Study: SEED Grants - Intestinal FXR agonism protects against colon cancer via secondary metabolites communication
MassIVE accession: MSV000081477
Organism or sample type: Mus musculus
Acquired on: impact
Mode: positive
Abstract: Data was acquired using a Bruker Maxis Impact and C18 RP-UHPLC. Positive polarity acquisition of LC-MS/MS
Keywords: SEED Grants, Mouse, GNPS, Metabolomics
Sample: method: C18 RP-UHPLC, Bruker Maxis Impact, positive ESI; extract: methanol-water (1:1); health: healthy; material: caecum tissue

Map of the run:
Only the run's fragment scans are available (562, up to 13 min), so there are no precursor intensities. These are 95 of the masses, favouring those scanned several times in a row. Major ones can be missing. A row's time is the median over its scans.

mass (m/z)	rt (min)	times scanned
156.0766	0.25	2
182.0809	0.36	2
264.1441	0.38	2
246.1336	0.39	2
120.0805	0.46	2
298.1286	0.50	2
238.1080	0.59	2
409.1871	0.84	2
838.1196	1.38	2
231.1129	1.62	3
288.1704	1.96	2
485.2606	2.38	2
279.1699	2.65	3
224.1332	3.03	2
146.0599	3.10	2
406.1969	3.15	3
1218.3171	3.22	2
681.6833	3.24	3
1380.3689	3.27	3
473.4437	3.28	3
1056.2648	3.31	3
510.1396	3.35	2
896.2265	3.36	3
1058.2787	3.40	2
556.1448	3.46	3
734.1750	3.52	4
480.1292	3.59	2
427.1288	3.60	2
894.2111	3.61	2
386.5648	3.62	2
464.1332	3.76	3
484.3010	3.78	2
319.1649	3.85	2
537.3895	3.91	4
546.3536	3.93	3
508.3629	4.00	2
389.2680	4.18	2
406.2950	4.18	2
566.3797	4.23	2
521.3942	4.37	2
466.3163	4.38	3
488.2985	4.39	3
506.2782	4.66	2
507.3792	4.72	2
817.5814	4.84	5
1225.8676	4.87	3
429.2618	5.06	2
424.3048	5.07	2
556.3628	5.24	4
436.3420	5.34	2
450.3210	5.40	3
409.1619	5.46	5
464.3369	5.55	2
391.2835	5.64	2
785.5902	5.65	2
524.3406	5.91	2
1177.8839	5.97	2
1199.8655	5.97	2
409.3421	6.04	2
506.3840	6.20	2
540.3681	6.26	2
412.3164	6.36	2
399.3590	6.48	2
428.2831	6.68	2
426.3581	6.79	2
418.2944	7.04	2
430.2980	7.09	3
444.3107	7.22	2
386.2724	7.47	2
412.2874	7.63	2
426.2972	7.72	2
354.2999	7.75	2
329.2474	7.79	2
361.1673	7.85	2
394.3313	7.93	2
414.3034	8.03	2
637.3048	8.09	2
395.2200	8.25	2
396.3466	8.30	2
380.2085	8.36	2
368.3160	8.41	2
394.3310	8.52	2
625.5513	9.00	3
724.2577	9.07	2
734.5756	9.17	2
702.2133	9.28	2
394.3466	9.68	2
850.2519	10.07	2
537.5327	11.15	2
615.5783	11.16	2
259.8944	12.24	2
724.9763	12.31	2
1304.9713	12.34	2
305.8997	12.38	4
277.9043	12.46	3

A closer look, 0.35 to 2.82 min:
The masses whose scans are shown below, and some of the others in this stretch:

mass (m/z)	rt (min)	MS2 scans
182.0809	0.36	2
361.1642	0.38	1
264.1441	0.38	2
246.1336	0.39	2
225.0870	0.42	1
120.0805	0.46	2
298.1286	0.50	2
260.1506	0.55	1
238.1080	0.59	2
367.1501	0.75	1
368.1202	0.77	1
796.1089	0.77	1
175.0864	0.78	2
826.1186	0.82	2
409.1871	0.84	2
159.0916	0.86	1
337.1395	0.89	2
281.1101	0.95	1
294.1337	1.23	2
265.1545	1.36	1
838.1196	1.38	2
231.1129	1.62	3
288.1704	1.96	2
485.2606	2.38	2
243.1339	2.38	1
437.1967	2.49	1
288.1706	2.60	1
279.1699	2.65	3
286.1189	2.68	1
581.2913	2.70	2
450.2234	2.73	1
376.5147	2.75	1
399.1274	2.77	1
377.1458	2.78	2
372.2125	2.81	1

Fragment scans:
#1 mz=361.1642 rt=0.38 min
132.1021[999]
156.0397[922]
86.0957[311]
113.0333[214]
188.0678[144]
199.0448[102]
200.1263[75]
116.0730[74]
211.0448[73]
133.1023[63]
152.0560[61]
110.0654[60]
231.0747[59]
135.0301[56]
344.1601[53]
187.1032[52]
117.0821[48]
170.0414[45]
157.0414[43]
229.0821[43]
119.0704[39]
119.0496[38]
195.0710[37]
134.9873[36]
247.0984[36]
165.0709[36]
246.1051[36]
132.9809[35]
Small ions: 135.0301 C5H3N4O+, 132.1021 C6H14NO2+.

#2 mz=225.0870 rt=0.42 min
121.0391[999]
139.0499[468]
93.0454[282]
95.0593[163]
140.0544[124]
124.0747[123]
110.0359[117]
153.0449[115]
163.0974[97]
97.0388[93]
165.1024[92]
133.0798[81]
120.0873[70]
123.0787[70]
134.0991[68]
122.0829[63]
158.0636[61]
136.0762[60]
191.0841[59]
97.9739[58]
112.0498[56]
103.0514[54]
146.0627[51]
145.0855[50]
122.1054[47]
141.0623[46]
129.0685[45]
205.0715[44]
Ion C10H13N2O4+, likely [M+H]+ of C10H12N2O4; structure open.
Peaks:
  139.0499: C6H7N2O2+ loss of C4H6O2
  136.0762: C8H10NO+ loss of C2H3NO3
  124.0747: C7H10NO+
  121.0391: C6H5N2O+
  110.0359: C6H6O2+•
  97.0388: C4H5N2O+
  95.0593: C5H7N2+
  93.0454: C5H5N2+

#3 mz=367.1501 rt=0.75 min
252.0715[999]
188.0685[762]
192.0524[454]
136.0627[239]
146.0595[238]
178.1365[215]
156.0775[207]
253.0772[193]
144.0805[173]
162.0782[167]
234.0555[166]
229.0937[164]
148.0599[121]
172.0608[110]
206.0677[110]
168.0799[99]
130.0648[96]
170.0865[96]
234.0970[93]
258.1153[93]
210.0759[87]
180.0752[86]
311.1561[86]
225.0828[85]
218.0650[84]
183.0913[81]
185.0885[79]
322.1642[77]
Composition C17H23N2O7+; not identified further.
Peaks:
  234.0970: C9H16NO6+
  229.0937: C10H15NO5+•
  218.0650: C8H12NO6+
  210.0759: C10H12NO4+
  206.0677: C10H10N2O3+•
  192.0524: C9H8N2O3+•
  183.0913: C12H11N2+
  172.0608: C7H10NO4+
  168.0799: C12H10N+
  162.0782: C9H10N2O+•
  148.0599: C5H10NO4+
  146.0595: C9H8NO+
  144.0805: C10H10N+
  136.0627: C7H8N2O+•
  130.0648: C9H8N+

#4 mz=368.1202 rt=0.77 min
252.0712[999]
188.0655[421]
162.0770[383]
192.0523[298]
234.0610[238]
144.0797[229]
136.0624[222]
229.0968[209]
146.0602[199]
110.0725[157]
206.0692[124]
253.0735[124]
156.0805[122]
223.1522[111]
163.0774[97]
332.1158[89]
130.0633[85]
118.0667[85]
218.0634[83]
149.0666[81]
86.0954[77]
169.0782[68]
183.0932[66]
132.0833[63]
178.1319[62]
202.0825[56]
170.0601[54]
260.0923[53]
Ion C14H18N5O7+, likely [M+H]+ of C14H17N5O7; structure open. Class: Purine nucleosides.
Candidates for C14H17N5O7 [M+H]+, with the chance of each:
  O=C(O)CC(Nc1ncnc2c1ncn2C1CC(O)C(CO)O1)C(=O)O (in silico), p=23%
  not listed, p=77%
Peaks:
  229.0968: C13H13N2O2+
  206.0692: C10H10N2O3+•
  202.0825: C7H12N3O4+
  192.0523: C9H8N2O3+•
  188.0655: C6H10N3O4+
  170.0601: C11H8NO+
  162.0770: C7H8N5+
  156.0805: C11H10N+
  146.0602: C9H8NO+
  144.0797: C10H10N+
  136.0624: C5H6N5+
  86.0954: C5H12N+

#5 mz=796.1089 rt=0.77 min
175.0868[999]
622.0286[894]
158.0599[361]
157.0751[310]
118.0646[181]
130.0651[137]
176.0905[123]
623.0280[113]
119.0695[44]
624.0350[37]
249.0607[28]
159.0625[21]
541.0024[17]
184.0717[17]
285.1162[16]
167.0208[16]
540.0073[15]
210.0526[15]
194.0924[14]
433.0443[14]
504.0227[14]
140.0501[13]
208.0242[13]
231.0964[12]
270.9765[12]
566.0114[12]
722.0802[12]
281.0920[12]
Small ions: 130.0651 C9H8N+, 118.0646 C8H8N+.

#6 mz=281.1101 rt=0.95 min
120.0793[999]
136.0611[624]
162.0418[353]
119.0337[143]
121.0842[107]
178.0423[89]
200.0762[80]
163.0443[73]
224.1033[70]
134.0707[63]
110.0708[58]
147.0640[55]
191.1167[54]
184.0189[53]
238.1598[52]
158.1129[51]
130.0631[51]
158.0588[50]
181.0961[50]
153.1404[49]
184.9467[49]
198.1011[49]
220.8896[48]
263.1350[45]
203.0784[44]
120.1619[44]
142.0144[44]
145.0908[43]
Small ions: 134.0707 C7H8N3+, 119.0337 C4H7O4+, 110.0708 C5H8N3+.

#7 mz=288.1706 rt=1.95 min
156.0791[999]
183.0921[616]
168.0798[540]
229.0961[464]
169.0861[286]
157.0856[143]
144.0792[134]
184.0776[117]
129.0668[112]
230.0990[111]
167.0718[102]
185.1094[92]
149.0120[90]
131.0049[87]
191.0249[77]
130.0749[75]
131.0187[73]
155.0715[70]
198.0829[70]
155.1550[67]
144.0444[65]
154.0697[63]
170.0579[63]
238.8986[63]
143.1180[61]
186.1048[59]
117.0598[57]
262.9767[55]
Best ion formula, uncertain: C16H22N3O2+. A better scan would help confirm this.

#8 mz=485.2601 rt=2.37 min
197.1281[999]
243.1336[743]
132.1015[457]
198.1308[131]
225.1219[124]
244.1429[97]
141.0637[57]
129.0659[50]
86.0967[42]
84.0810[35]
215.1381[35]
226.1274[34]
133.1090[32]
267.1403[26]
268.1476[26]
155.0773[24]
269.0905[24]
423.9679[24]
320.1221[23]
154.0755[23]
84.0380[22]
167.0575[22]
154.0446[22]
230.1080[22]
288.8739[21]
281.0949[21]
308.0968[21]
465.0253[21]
Best ion formula, uncertain: C22H37N4O8+.
Peaks:
  243.1336: C11H19N2O4+
  197.1281: C10H17N2O2+
  132.1015: C6H14NO2+
  129.0659: C5H9N2O2+
  86.0967: C5H12N+

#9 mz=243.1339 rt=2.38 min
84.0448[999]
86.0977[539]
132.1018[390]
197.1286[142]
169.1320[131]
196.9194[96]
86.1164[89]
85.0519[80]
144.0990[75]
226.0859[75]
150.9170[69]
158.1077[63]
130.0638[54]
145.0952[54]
Composition C11H19N2O4+; not identified further. Class: Carboxylic acids and derivatives. A better scan would help confirm this.
Candidates for C11H18N2O4 [M+H]+, with the chance of each:
  Pyroglutamylleucine, CC(C)CC(NC(=O)C1CCC(=O)N1)C(=O)O, p=20%
  PyroglutamylIsoleucine, CCC(C)C(NC(=O)C1CCC(=O)N1)C(=O)O, p=6%
  not listed, p=74%
Peaks:
  197.1286: C10H17N2O2+ loss of CH2O2
  132.1018: C6H14NO2+
  84.0448: C4H6NO+

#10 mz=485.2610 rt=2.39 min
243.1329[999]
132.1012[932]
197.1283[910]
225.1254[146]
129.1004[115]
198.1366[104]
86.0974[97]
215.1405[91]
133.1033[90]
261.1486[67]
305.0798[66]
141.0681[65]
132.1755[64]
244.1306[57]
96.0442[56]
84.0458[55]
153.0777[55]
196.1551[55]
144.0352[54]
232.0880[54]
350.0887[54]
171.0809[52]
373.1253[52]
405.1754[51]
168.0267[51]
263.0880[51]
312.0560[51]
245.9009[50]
Composition C22H37N4O8+; not identified further. A better scan would help confirm this.
Peaks:
  405.1754: C19H25N4O6+
  261.1486: C16H21O3+
  243.1329: C11H19N2O4+
  225.1254: C14H15N3+•
  197.1283: C10H17N2O2+
  171.0809: C12H11O+
  132.1012: C6H14NO2+
  96.0442: C5H6NO+

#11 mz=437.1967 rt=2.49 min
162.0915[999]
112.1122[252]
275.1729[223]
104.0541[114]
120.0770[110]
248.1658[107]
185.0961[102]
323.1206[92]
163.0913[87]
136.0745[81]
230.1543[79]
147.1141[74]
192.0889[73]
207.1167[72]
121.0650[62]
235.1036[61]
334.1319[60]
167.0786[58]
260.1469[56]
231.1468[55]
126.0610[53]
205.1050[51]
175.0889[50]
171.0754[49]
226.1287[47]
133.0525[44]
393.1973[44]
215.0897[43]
Small ions: 121.0650 C8H9O+, 112.1122 C7H14N+.

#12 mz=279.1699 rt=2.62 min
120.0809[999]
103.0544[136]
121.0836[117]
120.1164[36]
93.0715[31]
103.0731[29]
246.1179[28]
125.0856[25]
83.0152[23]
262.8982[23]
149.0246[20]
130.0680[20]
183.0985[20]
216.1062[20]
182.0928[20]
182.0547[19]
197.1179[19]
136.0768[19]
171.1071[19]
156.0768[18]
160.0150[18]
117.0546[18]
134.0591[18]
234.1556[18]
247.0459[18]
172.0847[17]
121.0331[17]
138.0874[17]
Ion C15H23N2O3+, likely [M+H]+ of C15H22N2O3; structure open. Class: Carboxylic acids and derivatives. A better scan would help confirm this.
Peaks:
  120.0809: C8H10N+
  103.0544: C8H7+

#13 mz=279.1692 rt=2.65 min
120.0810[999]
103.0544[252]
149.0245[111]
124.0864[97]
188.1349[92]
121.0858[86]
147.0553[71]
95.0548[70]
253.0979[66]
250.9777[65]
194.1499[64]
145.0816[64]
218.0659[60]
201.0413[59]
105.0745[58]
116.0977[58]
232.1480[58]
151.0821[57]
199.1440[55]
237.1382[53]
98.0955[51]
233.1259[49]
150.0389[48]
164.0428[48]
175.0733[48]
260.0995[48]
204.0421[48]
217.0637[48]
Tentatively H-Phe-Leu-OH, CC(C)CC(NC(=O)C(N)Cc1ccccc1)C(=O)O or a related isomer (C15H22N2O3, [M+H]+). Class: Carboxylic acids and derivatives.
Peaks:
  199.1440: C10H19N2O2+ loss of C5H4O
  147.0553: C8H7N2O+
  120.0810: C8H10N+
  103.0544: C8H7+
  98.0955: C6H12N+

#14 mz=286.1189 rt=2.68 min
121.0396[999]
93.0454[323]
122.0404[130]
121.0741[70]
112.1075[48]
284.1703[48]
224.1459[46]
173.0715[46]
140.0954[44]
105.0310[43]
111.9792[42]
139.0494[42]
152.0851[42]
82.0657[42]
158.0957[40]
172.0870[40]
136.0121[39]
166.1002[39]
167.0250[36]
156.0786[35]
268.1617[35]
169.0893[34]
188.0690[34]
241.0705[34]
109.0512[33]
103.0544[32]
Ion C15H16N3O3+, likely [M+H]+ of C15H15N3O3; structure open. A better scan would help confirm this.
Peaks:
  173.0715: C10H9N2O+
  172.0870: C10H10N3+
  158.0957: C11H12N+
  139.0494: C6H7N2O2+
  121.0396: C6H5N2O+
  93.0454: C5H5N2+
  82.0657: C5H8N+

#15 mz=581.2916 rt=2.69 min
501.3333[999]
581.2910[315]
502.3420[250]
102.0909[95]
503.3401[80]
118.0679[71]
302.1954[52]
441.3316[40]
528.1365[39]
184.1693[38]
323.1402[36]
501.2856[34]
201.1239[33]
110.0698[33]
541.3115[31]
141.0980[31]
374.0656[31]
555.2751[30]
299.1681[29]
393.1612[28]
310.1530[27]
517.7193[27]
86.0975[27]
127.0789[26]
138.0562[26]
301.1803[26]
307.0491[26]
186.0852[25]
Losses from the precursor: SO3 to 501.3333. Small ions: 102.0909 C5H12NO+.

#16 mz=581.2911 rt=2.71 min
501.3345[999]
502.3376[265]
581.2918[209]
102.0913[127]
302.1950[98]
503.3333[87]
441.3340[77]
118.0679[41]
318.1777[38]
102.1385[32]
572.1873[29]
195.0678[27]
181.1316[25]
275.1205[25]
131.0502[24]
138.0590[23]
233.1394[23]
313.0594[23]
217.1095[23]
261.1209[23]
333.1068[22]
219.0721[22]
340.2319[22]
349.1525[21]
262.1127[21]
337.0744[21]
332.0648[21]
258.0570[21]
Losses from the precursor: SO3 to 501.3345. Small ions: 102.0913 C5H12NO+.

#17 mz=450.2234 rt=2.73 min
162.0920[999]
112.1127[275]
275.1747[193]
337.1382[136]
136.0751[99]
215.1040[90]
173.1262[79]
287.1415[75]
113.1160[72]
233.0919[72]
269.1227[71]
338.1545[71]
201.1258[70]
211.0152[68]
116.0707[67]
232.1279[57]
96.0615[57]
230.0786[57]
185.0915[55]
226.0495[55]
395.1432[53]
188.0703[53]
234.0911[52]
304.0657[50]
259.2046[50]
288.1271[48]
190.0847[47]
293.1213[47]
Small ions: 136.0751 C8H10NO+, 116.0707 C5H10NO2+.

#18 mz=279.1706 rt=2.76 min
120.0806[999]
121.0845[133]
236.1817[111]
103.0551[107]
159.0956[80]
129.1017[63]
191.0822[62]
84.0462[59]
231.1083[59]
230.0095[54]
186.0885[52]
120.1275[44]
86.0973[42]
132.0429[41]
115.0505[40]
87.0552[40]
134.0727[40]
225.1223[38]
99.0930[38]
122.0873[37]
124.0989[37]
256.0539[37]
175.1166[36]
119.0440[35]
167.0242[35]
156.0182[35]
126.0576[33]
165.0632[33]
Tentatively Phenylalanylisoleucine, CCC(C)C(NC(=O)C(N)Cc1ccccc1)C(=O)O or a related isomer (C15H22N2O3, [M+H]+). Class: Carboxylic acids and derivatives.
Peaks:
  129.1017: C6H13N2O+
  120.0806: C8H10N+

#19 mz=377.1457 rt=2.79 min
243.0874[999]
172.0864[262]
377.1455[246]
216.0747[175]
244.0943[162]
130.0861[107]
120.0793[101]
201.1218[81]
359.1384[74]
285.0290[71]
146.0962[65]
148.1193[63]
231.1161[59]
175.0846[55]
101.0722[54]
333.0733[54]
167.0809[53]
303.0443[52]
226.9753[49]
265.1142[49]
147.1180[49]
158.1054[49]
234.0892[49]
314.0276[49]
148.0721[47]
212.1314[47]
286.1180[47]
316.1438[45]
[M+H]+ of C17H20N4O6; best candidate, uncertain: Riboflavin, Cc1cc2nc3c(=O)[nH]c(=O)nc-3n(CC(O)C(O)C(O)CO)c2cc1C. Class: Pteridines and derivatives.
Candidates for C17H20N4O6 [M+H]+, with the chance of each:
  Riboflavin, Cc1cc2nc3c(=O)[nH]c(=O)nc-3n(CC(O)C(O)C(O)CO)c2cc1C, p=58%
  Cc1ccc2c(nc3c(=O)[nH]c(=O)nc-3n2CC(O)C(O)C(O)CO)c1C, p=7%
  not listed, p=35%
Peaks:
  377.1455: C17H21N4O6+ precursor
  286.1180: C15H16N3O3+ loss of C2H5NO3
  243.0874: C12H11N4O2+
  172.0864: C10H10N3+
  167.0809: C8H11N2O2+
  148.0721: C4H10N3O3+
  146.0962: C10H12N+
  130.0861: C6H12NO2+

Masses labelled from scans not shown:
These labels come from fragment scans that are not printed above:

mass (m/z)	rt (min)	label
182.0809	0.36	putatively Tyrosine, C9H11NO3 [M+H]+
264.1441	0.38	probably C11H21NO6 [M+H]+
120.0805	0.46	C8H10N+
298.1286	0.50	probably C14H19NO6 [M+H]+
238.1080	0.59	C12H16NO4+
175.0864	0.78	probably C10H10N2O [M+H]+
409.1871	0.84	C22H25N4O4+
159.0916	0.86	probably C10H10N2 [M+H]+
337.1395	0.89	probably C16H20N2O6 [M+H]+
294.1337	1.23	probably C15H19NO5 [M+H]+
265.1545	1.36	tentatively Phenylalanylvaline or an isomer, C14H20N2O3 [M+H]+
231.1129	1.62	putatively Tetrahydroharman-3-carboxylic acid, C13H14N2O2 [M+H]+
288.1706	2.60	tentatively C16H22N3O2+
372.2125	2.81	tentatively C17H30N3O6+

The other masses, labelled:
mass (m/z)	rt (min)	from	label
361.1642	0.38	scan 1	unlabelled
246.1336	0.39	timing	probably [M+H-H2O]+ of the molecule that gives 264.1441 (C11H21NO6)
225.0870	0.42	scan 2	probably C10H12N2O4 [M+H]+
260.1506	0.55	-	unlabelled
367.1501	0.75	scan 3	C17H23N2O7+
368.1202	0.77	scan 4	probably C14H17N5O7 [M+H]+
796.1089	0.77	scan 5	unlabelled
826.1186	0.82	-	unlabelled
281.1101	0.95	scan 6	unlabelled
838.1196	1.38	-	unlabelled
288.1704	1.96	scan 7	tentatively C16H22N3O2+
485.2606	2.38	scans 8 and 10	tentatively C22H37N4O8+
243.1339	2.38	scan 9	probably C11H19N2O4+
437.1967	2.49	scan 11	unlabelled
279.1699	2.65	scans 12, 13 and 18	tentatively H-Phe-Leu-OH or an isomer, C15H22N2O3 [M+H]+
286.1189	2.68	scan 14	probably C15H15N3O3 [M+H]+
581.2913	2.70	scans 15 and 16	unlabelled
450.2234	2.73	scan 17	unlabelled
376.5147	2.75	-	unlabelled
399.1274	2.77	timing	probably [M+Na]+ of the molecule that gives 377.1458 (tentatively Riboflavin)
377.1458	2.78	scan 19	tentatively Riboflavin, C17H20N4O6 [M+H]+

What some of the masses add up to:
- At 0.38 min, 2 masses probably come from one molecule, C11H21NO6: 264.1441 [M+H]+ and 246.1336 [M+H-H2O]+.
- At 2.78 min, 2 masses probably come from one molecule, tentatively Riboflavin (C17H20N4O6): 377.1458 [M+H]+ and 399.1274 [M+Na]+.